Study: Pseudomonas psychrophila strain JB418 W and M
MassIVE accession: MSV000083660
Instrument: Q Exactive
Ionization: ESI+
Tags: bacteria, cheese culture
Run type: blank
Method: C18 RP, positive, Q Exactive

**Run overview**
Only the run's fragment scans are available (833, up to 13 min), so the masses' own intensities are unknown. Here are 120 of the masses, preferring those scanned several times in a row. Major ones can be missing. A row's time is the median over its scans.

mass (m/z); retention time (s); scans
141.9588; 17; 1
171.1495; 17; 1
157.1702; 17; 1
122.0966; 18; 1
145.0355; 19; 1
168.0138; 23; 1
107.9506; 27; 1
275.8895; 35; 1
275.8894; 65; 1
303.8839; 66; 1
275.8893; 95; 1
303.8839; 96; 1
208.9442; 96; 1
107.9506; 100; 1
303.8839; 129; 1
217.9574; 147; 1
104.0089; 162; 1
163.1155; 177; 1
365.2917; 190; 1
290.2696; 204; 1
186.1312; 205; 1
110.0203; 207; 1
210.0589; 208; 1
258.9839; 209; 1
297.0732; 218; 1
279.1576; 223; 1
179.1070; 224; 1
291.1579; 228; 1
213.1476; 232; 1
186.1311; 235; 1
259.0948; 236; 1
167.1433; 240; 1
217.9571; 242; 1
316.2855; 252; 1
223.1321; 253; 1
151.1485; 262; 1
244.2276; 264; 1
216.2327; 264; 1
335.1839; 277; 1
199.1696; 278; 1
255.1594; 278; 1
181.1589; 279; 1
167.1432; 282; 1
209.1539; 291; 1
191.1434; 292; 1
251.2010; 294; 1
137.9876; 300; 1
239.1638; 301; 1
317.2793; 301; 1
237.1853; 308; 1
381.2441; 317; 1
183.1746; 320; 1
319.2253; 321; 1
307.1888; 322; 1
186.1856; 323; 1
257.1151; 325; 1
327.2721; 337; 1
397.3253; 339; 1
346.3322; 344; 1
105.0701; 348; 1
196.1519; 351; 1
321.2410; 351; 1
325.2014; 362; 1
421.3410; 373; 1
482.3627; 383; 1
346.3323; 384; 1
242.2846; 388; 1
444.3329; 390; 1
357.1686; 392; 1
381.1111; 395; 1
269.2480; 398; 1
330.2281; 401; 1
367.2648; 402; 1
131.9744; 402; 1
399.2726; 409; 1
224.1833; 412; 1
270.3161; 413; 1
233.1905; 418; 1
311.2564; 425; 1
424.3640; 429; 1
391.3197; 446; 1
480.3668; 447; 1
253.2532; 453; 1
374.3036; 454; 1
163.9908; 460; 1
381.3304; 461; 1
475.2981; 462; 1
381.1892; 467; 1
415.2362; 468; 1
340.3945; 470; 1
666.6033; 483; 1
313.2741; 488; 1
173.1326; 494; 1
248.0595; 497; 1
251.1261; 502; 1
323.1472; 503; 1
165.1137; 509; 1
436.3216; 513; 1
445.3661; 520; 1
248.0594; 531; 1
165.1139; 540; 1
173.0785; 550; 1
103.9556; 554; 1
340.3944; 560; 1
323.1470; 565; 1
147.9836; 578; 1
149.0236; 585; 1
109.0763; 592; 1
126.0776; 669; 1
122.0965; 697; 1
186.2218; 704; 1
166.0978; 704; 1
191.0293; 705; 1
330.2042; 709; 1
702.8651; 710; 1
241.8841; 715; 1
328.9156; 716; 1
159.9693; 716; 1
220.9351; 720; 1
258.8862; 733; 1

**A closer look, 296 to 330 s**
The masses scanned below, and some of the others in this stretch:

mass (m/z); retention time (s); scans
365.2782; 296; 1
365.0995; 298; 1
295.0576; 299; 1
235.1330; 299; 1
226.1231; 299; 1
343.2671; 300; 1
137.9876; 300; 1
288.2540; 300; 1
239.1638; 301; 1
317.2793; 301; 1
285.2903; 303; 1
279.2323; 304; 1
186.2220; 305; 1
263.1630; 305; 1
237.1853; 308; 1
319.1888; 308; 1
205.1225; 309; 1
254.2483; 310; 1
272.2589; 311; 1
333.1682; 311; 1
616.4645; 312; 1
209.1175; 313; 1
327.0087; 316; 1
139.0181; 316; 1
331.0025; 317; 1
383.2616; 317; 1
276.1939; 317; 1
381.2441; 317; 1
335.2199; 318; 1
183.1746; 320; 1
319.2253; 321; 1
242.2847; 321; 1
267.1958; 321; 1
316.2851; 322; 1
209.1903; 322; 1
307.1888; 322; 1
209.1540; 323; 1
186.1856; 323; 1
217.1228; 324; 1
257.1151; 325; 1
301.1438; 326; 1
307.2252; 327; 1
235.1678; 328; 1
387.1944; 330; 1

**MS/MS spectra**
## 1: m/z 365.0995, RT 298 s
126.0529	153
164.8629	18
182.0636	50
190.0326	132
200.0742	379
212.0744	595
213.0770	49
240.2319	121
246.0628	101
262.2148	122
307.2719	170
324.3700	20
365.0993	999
Ion formula probably C17H21N2O3S2+. Confidence 0.80.
Peaks:
- 182.0636 C9H12NOS+ (loss of C8H9NO2S)
- 190.0326 C10H8NOS+ (loss of C7H13NO2S)
- 200.0742 C9H14NO2S+ (loss of C8H7NOS)
- 212.0744 C10H14NO2S+ (loss of C7H7NOS)
- 246.0628 C10H16NO2S2+ (loss of C7H5NO)
- 365.0993 C17H21N2O3S2+ (precursor)

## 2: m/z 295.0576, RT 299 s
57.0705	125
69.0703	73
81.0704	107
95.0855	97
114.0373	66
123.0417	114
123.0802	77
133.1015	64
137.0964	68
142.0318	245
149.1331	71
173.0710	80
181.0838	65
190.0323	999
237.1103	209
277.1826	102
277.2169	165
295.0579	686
Ion formula probably C13H15N2O2S2+. This spectrum alone may not be enough to confirm it. Confidence 0.72.
Peaks:
- 57.0705 C4H9+
- 69.0703 C5H9+
- 81.0704 C6H9+
- 95.0855 C7H11+ (loss of C6H4N2O2S2)
- 114.0373 C5H8NS+ (loss of C8H7NO2S)
- 123.0802 C8H11O+ (loss of C5H4N2OS2)
- 133.1015 C10H13+ (loss of C3H2N2O2S2)
- 137.0964 C9H13O+ (loss of C4H2N2OS2)
- 142.0318 C6H8NOS+ (loss of C7H7NOS)
- 173.0710 C10H9N2O+ (loss of C3H6OS2)
- 190.0323 C10H8NOS+ (loss of C3H7NOS)
- 295.0579 C13H15N2O2S2+ (precursor)

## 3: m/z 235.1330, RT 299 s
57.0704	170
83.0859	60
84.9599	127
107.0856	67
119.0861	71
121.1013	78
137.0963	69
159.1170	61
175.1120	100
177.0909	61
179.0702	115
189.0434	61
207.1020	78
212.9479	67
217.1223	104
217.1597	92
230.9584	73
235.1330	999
Ion formula C14H19O3+; adduct and structure open. Confidence 0.95.
Possible structures for C14H18O3 [M+H]+ (probability):
- CC(C)=CCC1C(C)=CCC2C(=O)OC(=O)C21, p=0.07
- CC(C)=CC1C=C(C)C(C)C2C(=O)OC(=O)C12, p=0.05
- none of these, p=0.88
Peaks:
- 57.0704 C4H9+ (loss of C10H10O3)
- 83.0859 C6H11+ (loss of C8H8O3)
- 107.0856 C8H11+ (loss of C6H8O3)
- 119.0861 C9H11+ (loss of C5H8O3)
- 121.1013 C9H13+ (loss of C5H6O3)
- 137.0963 C9H13O+ (loss of C5H6O2)
- 159.1170 C12H15+ (loss of C2H4O3)
- 175.1120 C12H15O+ (loss of C2H4O2)
- 177.0909 C11H13O2+ (loss of C3H6O)
- 179.0702 C10H11O3+ (loss of C4H8)
- 207.1020 C12H15O3+ (loss of C2H4)
- 217.1223 C14H17O2+ (loss of H2O)
- 235.1330 C14H19O3+ (precursor)

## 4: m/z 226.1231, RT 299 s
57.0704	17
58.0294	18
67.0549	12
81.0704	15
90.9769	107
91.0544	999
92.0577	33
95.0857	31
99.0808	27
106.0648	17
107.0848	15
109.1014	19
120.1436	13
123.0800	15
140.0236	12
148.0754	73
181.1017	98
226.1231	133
Ion formula C15H16NO+; adduct and structure open. Confidence 1.00.
Peaks:
- 91.0544 C7H7+ (loss of C8H9NO)
- 148.0754 C9H10NO+ (loss of C6H6)
- 181.1017 C14H13+ (loss of CH3NO)
- 226.1231 C15H16NO+ (precursor)

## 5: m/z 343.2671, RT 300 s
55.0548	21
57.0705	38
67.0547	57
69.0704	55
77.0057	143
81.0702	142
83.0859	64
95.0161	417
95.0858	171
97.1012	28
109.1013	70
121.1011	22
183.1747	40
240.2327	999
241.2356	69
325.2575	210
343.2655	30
Precursor loses H2O to 325.2575. Low-mass fragments fit 109.1013 C8H13+, 95.0858 C7H11+, 83.0859 C6H11+, 81.0702 C6H9+, 69.0704 C5H9+, 67.0547 C5H7+.

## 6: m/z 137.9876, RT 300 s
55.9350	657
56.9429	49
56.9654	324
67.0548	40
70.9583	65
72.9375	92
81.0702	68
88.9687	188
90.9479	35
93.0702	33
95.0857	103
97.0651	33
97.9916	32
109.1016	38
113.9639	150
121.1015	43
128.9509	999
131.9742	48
Likely inorganic or metal-containing ion. Confidence 0.80.

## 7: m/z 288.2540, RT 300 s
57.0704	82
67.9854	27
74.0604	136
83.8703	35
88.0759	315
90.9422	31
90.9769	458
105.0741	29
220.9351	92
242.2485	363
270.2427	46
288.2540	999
Ion formula C16H34NO3+; adduct and structure open. Confidence 1.00. Class: Carboxylic acids and derivatives.
Peaks:
- 57.0704 C4H9+
- 74.0604 C3H8NO+
- 88.0759 C4H10NO+
- 242.2485 C15H32NO+ (loss of CH2O2)
- 270.2427 C16H32NO2+ (loss of H2O)
- 288.2540 C16H34NO3+ (precursor)

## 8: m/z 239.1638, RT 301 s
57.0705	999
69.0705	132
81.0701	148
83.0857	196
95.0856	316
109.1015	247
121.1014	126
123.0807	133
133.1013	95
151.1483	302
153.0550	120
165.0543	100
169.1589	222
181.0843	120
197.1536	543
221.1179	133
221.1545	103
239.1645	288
Ion formula C14H23O3+; adduct and structure open. Confidence 1.00.
Peaks:
- 57.0705 C4H9+ (loss of C10H14O3)
- 69.0705 C5H9+ (loss of C9H14O3)
- 81.0701 C6H9+ (loss of C8H14O3)
- 83.0857 C6H11+ (loss of C8H12O3)
- 95.0856 C7H11+ (loss of C7H12O3)
- 109.1015 C8H13+ (loss of C6H10O3)
- 121.1014 C9H13+ (loss of C5H10O3)
- 123.0807 C8H11O+ (loss of C6H12O2)
- 133.1013 C10H13+ (loss of C4H10O3)
- 151.1483 C11H19+ (loss of C3H4O3)
- 153.0550 C8H9O3+ (loss of C6H14)
- 169.1589 C11H21O+ (loss of C3H2O2)
- 197.1536 C12H21O2+ (loss of C2H2O)
- 221.1545 C14H21O2+ (loss of H2O)
- 239.1645 C14H23O3+ (precursor)

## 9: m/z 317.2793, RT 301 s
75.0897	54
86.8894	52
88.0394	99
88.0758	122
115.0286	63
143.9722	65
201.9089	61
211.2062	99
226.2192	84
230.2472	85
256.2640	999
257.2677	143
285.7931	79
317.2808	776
Ion formula C17H37N2O3+; adduct and structure open. Confidence 0.97.
Possible structures for C17H36N2O3 [M+H]+ (probability):
- CCCCCCCCCCCCN(CCO)CCOC(N)=O (in silico), p=0.11
- none of these, p=0.89
Peaks:
- 88.0394 C3H6NO2+
- 88.0758 C4H10NO+
- 211.2062 C14H27O+ (loss of C3H10N2O2)
- 256.2640 C16H34NO+ (loss of CH3NO2)
- 317.2808 C17H37N2O3+ (precursor)

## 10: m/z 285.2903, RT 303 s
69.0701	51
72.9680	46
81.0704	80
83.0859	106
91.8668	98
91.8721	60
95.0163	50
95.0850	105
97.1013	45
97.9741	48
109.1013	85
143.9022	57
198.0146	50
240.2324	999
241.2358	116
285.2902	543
C17H37N2O+; most likely C17H36N2O as [M+H]+. No structure assigned. Confidence 0.96.
Possible structures for C17H36N2O [M+H]+ (probability):
- N-[3-(Dimethylamino)propyl]dodecanamide, CCCCCCCCCCCC(=O)NCCCN(C)C, p=0.11
- none of these, p=0.89
Peaks:
- 69.0701 C5H9+
- 81.0704 C6H9+
- 83.0859 C6H11+
- 95.0850 C7H11+
- 97.1013 C7H13+ (loss of C10H24N2O)
- 109.1013 C8H13+
- 240.2324 C15H30NO+ (loss of C2H7N)
- 285.2902 C17H37N2O+ (precursor)

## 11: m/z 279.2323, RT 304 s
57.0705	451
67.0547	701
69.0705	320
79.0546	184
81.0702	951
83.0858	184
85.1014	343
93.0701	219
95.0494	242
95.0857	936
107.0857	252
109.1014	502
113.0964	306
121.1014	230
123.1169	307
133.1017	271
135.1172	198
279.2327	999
Ion formula C18H31O2+; adduct and structure open. Confidence 1.00. Class: Fatty Acyls.
Peaks:
- 57.0705 C4H9+
- 67.0547 C5H7+
- 69.0705 C5H9+
- 79.0546 C6H7+
- 81.0702 C6H9+ (loss of C12H22O2)
- 83.0858 C6H11+ (loss of C12H20O2)
- 85.1014 C6H13+ (loss of C12H18O2)
- 93.0701 C7H9+ (loss of C11H22O2)
- 95.0494 C6H7O+ (loss of C12H24O)
- 95.0857 C7H11+ (loss of C11H20O2)
- 107.0857 C8H11+ (loss of C10H20O2)
- 109.1014 C8H13+ (loss of C10H18O2)
- 113.0964 C7H13O+ (loss of C11H18O)
- 121.1014 C9H13+ (loss of C9H18O2)
- 123.1169 C9H15+ (loss of C9H16O2)
- 133.1017 C10H13+ (loss of C8H18O2)
- 135.1172 C10H15+ (loss of C8H16O2)
- 279.2327 C18H31O2+ (precursor)

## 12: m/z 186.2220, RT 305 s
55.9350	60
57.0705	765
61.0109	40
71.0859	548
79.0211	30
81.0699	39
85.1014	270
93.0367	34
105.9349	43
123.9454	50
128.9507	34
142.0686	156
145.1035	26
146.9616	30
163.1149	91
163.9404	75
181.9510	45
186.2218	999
Ion formula probably C12H28N+. This spectrum alone may not be enough to confirm it. Confidence 0.82.
Peaks:
- 57.0705 C4H9+ (loss of C8H19N)
- 71.0859 C5H11+ (loss of C7H17N)
- 85.1014 C6H13+ (loss of C6H15N)
- 186.2218 C12H28N+ (precursor)

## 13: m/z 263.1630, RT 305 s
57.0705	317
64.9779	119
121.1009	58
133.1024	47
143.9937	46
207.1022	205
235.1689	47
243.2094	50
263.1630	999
Ion formula probably C14H24NaO3+. Another ion of the same compound would help confirm this.

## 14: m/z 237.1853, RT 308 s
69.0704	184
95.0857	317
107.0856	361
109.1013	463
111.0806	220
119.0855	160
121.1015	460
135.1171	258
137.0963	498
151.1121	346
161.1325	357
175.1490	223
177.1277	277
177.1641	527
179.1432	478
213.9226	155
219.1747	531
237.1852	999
Ion formula C15H25O2+; adduct and structure open. Confidence 1.00. Class: Prenol lipids.
Peaks:
- 69.0704 C5H9+ (loss of C10H16O2)
- 95.0857 C7H11+ (loss of C8H14O2)
- 107.0856 C8H11+ (loss of C7H14O2)
- 109.1013 C8H13+ (loss of C7H12O2)
- 111.0806 C7H11O+ (loss of C8H14O)
- 119.0855 C9H11+ (loss of C6H14O2)
- 121.1015 C9H13+ (loss of C6H12O2)
- 135.1171 C10H15+ (loss of C5H10O2)
- 137.0963 C9H13O+ (loss of C6H12O)
- 151.1121 C10H15O+ (loss of C5H10O)
- 161.1325 C12H17+ (loss of C3H8O2)
- 175.1490 C13H19+ (loss of C2H6O2)
- 177.1277 C12H17O+ (loss of C3H8O)
- 177.1641 C13H21+ (loss of C2H4O2)
- 179.1432 C12H19O+ (loss of C3H6O)
- 219.1747 C15H23O+ (loss of H2O)
- 237.1852 C15H25O2+ (precursor)

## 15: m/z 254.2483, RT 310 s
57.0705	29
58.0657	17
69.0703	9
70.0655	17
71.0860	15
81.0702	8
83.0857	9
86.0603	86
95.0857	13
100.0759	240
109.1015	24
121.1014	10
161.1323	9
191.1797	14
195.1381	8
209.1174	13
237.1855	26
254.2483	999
Ion formula C16H32NO+; adduct and structure open. Confidence 0.94.
Peaks:
- 57.0705 C4H9+ (loss of C12H23NO)
- 58.0657 C3H8N+ (loss of C13H24O)
- 70.0655 C4H8N+ (loss of C12H24O)
- 71.0860 C5H11+ (loss of C11H21NO)
- 86.0603 C4H8NO+ (loss of C12H24)
- 95.0857 C7H11+ (loss of C9H21NO)
- 100.0759 C5H10NO+ (loss of C11H22)
- 109.1015 C8H13+ (loss of C8H19NO)
- 121.1014 C9H13+
- 191.1797 C14H23+
- 254.2483 C16H32NO+ (precursor)

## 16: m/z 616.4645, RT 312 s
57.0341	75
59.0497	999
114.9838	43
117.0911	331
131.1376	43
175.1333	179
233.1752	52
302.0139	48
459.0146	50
Likely PPG (10), CC(O)COC(C)COC(C)COC(C)COC(C)COC(C)COC(C)COC(C)COC(C)COC(C)CO (C30H62O11, [M+NH4]+). Confidence 0.81. Class: Organooxygen compounds.
Possible structures for C30H62O11 [M+NH4]+ (probability):
- PPG (10), CC(O)COC(C)COC(C)COC(C)COC(C)COC(C)COC(C)COC(C)COC(C)COC(C)CO, p=0.81
- CC(O)COC(C)COC(C)COC(C)COC(C)COCC(C)OCC(C)OCC(C)OCC(C)OCC(C)O, p=0.06
- none of these, p=0.13
Peaks:
- 57.0341 C3H5O+
- 59.0497 C3H7O+
- 117.0911 C6H13O2+
- 175.1333 C9H19O3+
- 233.1752 C12H25O4+

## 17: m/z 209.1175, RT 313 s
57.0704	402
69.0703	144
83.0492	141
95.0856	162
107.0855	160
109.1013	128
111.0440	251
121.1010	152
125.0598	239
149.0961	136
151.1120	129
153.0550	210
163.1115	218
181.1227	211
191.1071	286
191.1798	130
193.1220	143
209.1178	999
Ion formula C12H17O3+; adduct and structure open. Confidence 1.00.
Peaks:
- 57.0704 C4H9+ (loss of C8H8O3)
- 69.0703 C5H9+ (loss of C7H8O3)
- 83.0492 C5H7O+ (loss of C7H10O2)
- 95.0856 C7H11+ (loss of C5H6O3)
- 107.0855 C8H11+ (loss of C4H6O3)
- 109.1013 C8H13+ (loss of C4H4O3)
- 111.0440 C6H7O2+ (loss of C6H10O)
- 121.1010 C9H13+ (loss of C3H4O3)
- 125.0598 C7H9O2+ (loss of C5H8O)
- 149.0961 C10H13O+ (loss of C2H4O2)
- 151.1120 C10H15O+ (loss of C2H2O2)
- 153.0550 C8H9O3+ (loss of C4H8)
- 163.1115 C11H15O+ (loss of CH2O2)
- 181.1227 C11H17O2+ (loss of CO)
- 191.1071 C12H15O2+ (loss of H2O)
- 209.1178 C12H17O3+ (precursor)

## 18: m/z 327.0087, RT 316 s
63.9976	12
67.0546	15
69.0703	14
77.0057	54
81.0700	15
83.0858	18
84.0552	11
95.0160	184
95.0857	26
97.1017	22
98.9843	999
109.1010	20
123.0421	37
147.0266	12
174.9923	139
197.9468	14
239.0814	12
Ion formula C9H19Cl3O4P+; adduct and structure open. Confidence 0.97. Class: Organic phosphoric acids and derivatives.

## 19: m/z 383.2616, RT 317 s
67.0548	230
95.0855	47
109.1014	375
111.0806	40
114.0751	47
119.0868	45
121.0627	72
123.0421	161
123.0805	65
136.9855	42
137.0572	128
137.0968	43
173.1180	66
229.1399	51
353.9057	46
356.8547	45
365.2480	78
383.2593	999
Low-mass fragments fit 173.1180 C9H17O3+, 137.0968 C9H13O+, 123.0805 C8H11O+, 111.0806 C7H11O+, 109.1014 C8H13+, 95.0855 C7H11+, 67.0548 C5H7+.

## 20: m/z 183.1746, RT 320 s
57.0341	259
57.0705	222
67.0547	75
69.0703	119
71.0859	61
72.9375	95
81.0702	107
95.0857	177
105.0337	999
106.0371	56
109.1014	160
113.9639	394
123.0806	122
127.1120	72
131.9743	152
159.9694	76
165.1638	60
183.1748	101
C12H23O+; most likely C12H22O as [M+H]+. No structure assigned. Much of the strong signal is not assigned to this ion.

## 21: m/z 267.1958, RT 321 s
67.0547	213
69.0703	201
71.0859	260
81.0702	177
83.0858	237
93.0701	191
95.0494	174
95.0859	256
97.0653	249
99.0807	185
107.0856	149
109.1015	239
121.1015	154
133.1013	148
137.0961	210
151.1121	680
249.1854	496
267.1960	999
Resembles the [M+H]+ spectrum of FA 18:3;O (m/z 295.2268); the precursor differs by -C2H4. 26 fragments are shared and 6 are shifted. Likely C16H26O3, observed as [M+H]+. Likely change: C2H4 fewer (chain two carbons shorter). The link is tentative.
Peaks:
- 67.0547 C5H7+
- 69.0703 C5H9+ (loss of C11H18O3)
- 71.0859 C5H11+ (loss of C11H16O3)
- 81.0702 C6H9+ (loss of C10H18O3)
- 83.0858 C6H11+ (loss of C10H16O3)
- 93.0701 C7H9+ (loss of C9H18O3)
- 95.0494 C6H7O+ (loss of C10H20O2)
- 95.0859 C7H11+ (loss of C9H16O3)
- 97.0653 C6H9O+ (loss of C10H18O2)
- 99.0807 C6H11O+ (loss of C10H16O2)
- 107.0856 C8H11+ (loss of C8H16O3)
- 109.1015 C8H13+ (loss of C8H14O3)
- 121.1015 C9H13+ (loss of C7H14O3)
- 133.1013 C10H13+ (loss of C6H14O3)
- 137.0961 C9H13O+ (loss of C7H14O2)
- 151.1121 C10H15O+ (loss of C6H12O2)
- 249.1854 C16H25O2+ (loss of H2O)
- 267.1960 C16H27O3+ (precursor)

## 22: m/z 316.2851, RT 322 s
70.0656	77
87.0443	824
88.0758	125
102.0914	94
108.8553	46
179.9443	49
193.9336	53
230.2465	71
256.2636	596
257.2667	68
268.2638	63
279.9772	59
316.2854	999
Tentatively 2-[dodecyl(2-hydroxyethyl)amino]ethyl acetate, CCCCCCCCCCCCN(CCO)CCOC(C)=O or a related isomer (C18H37NO3, [M+H]+). Confidence 0.58.
Peaks:
- 70.0656 C4H8N+
- 87.0443 C4H7O2+
- 88.0758 C4H10NO+
- 102.0914 C5H12NO+
- 256.2636 C16H34NO+ (loss of C2H4O2)
- 268.2638 C17H34NO+ (loss of CH4O2)
- 316.2854 C18H38NO3+ (precursor)

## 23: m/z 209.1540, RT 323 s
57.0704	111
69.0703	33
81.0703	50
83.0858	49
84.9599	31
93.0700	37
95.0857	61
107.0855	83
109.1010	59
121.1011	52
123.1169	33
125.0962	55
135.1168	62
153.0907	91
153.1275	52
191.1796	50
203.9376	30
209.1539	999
Ion formula C13H21O2+; adduct and structure open. Confidence 0.97.
Peaks:
- 57.0704 C4H9+ (loss of C9H12O2)
- 69.0703 C5H9+ (loss of C8H12O2)
- 81.0703 C6H9+ (loss of C7H12O2)
- 83.0858 C6H11+ (loss of C7H10O2)
- 93.0700 C7H9+ (loss of C6H12O2)
- 95.0857 C7H11+ (loss of C6H10O2)
- 107.0855 C8H11+ (loss of C5H10O2)
- 109.1010 C8H13+ (loss of C5H8O2)
- 121.1011 C9H13+ (loss of C4H8O2)
- 123.1169 C9H15+ (loss of C4H6O2)
- 125.0962 C8H13O+ (loss of C5H8O)
- 135.1168 C10H15+ (loss of C3H6O2)
- 153.0907 C9H13O2+ (loss of C4H8)
- 153.1275 C10H17O+ (loss of C3H4O)
- 209.1539 C13H21O2+ (precursor)

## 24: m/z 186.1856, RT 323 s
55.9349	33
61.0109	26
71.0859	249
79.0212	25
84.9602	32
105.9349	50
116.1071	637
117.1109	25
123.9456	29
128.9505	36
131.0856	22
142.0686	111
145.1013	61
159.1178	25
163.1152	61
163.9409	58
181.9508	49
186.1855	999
C11H24NO+; most likely C11H23NO as [M+H]+. No structure assigned. Confidence 0.94.
Possible structures for C11H23NO [M+H]+ (probability):
- CCC(C)CNC(=O)C(C)C(C)C (in silico), p=0.14
- 3-methyl-N-(2-methylbutyl)pentanamide, CCC(C)CNC(=O)CC(C)CC, p=0.04
- none of these, p=0.82
Peaks:
- 71.0859 C5H11+ (loss of C6H13NO)
- 116.1071 C6H14NO+ (loss of C5H10)
- 186.1855 C11H24NO+ (precursor)

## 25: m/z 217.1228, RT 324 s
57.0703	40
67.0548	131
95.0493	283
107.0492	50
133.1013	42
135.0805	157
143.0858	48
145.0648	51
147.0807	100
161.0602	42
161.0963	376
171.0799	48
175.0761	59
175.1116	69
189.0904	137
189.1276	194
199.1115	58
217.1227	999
Ion formula C14H17O2+; adduct and structure open. Confidence 0.99.
Peaks:
- 57.0703 C4H9+ (loss of C10H8O2)
- 67.0548 C5H7+ (loss of C9H10O2)
- 95.0493 C6H7O+ (loss of C8H10O)
- 107.0492 C7H7O+ (loss of C7H10O)
- 133.1013 C10H13+ (loss of C4H4O2)
- 135.0805 C9H11O+ (loss of C5H6O)
- 143.0858 C11H11+ (loss of C3H6O2)
- 145.0648 C10H9O+ (loss of C4H8O)
- 147.0807 C10H11O+ (loss of C4H6O)
- 161.0602 C10H9O2+ (loss of C4H8)
- 161.0963 C11H13O+ (loss of C3H4O)
- 171.0799 C12H11O+ (loss of C2H6O)
- 175.0761 C11H11O2+ (loss of C3H6)
- 175.1116 C12H15O+ (loss of C2H2O)
- 189.0904 C12H13O2+ (loss of C2H4)
- 189.1276 C13H17O+ (loss of CO)
- 199.1115 C14H15O+ (loss of H2O)
- 217.1227 C14H17O2+ (precursor)

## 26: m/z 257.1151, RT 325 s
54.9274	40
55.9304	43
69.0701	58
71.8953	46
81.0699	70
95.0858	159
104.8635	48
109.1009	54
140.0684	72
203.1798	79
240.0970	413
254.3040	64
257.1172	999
Low-mass fragments fit 109.1009 C8H13+, 95.0858 C7H11+, 81.0699 C6H9+, 69.0701 C5H9+.

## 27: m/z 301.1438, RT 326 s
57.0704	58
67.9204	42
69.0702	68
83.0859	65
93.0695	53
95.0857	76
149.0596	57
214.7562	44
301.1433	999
Ion formula probably C18H21O4+. Confidence 0.86.
Peaks:
- 57.0704 C4H9+
- 69.0702 C5H9+
- 83.0859 C6H11+
- 93.0695 C7H9+
- 95.0857 C7H11+
- 149.0596 C9H9O2+ (loss of C9H12O2)
- 301.1433 C18H21O4+ (precursor)

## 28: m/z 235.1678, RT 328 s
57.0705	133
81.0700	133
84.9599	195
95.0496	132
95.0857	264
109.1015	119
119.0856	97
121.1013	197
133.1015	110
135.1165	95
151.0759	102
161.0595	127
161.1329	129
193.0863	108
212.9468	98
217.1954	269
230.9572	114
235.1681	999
Low-mass fragments fit 161.1329 C12H17+, 133.1015 C10H13+, 121.1013 C9H13+, 119.0856 C9H11+, 109.1015 C8H13+, 95.0857 C7H11+, 95.0496 C6H7O+, 81.0700 C6H9+.

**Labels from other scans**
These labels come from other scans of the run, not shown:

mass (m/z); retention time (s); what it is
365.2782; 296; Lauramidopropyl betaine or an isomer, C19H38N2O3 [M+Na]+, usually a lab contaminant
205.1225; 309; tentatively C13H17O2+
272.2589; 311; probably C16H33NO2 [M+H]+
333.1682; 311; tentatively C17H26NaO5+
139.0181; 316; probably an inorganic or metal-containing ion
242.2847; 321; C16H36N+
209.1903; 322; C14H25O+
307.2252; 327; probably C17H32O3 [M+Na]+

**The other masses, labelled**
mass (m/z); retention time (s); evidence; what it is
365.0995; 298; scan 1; tentatively C17H21N2O3S2+
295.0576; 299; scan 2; tentatively C13H15N2O2S2+
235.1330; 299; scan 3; C14H19O3+
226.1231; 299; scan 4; C15H16NO+
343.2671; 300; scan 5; unassigned
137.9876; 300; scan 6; probably an inorganic or metal-containing ion
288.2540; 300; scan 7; C16H34NO3+
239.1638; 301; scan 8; C14H23O3+
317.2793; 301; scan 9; C17H37N2O3+
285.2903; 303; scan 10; probably C17H36N2O [M+H]+
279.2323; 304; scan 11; C18H31O2+
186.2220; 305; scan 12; tentatively C12H28N+
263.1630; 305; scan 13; tentatively C14H24NaO3+
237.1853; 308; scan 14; C15H25O2+
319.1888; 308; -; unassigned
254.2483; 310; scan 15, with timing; probably [M+H-H2O]+ of the molecule that gives 272.2589 (C16H33NO2)
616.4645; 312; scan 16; likely PPG (10), C30H62O11 [M+NH4]+, usually a lab contaminant
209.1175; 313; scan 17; C12H17O3+
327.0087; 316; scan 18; C9H19Cl3O4P+
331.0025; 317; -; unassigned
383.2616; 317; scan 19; unassigned
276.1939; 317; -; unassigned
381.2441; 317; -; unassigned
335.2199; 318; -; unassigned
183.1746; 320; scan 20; probably C12H22O [M+H]+ (the spectrum may be mixed)
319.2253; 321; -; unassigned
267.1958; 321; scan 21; probably C16H26O3 [M+H]+
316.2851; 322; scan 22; tentatively 2-[dodecyl(2-hydroxyethyl)amino]ethyl acetate or an isomer, C18H37NO3 [M+H]+, usually a lab contaminant
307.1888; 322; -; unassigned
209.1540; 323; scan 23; C13H21O2+
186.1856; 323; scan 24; probably C11H23NO [M+H]+
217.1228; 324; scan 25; C14H17O2+
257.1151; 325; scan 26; unassigned
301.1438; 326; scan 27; tentatively C18H21O4+
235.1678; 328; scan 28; unassigned
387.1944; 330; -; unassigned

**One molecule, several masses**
- At 311 s, 2 masses probably come from one molecule, C16H33NO2: 272.2589 [M+H]+ and 254.2483 [M+H-H2O]+.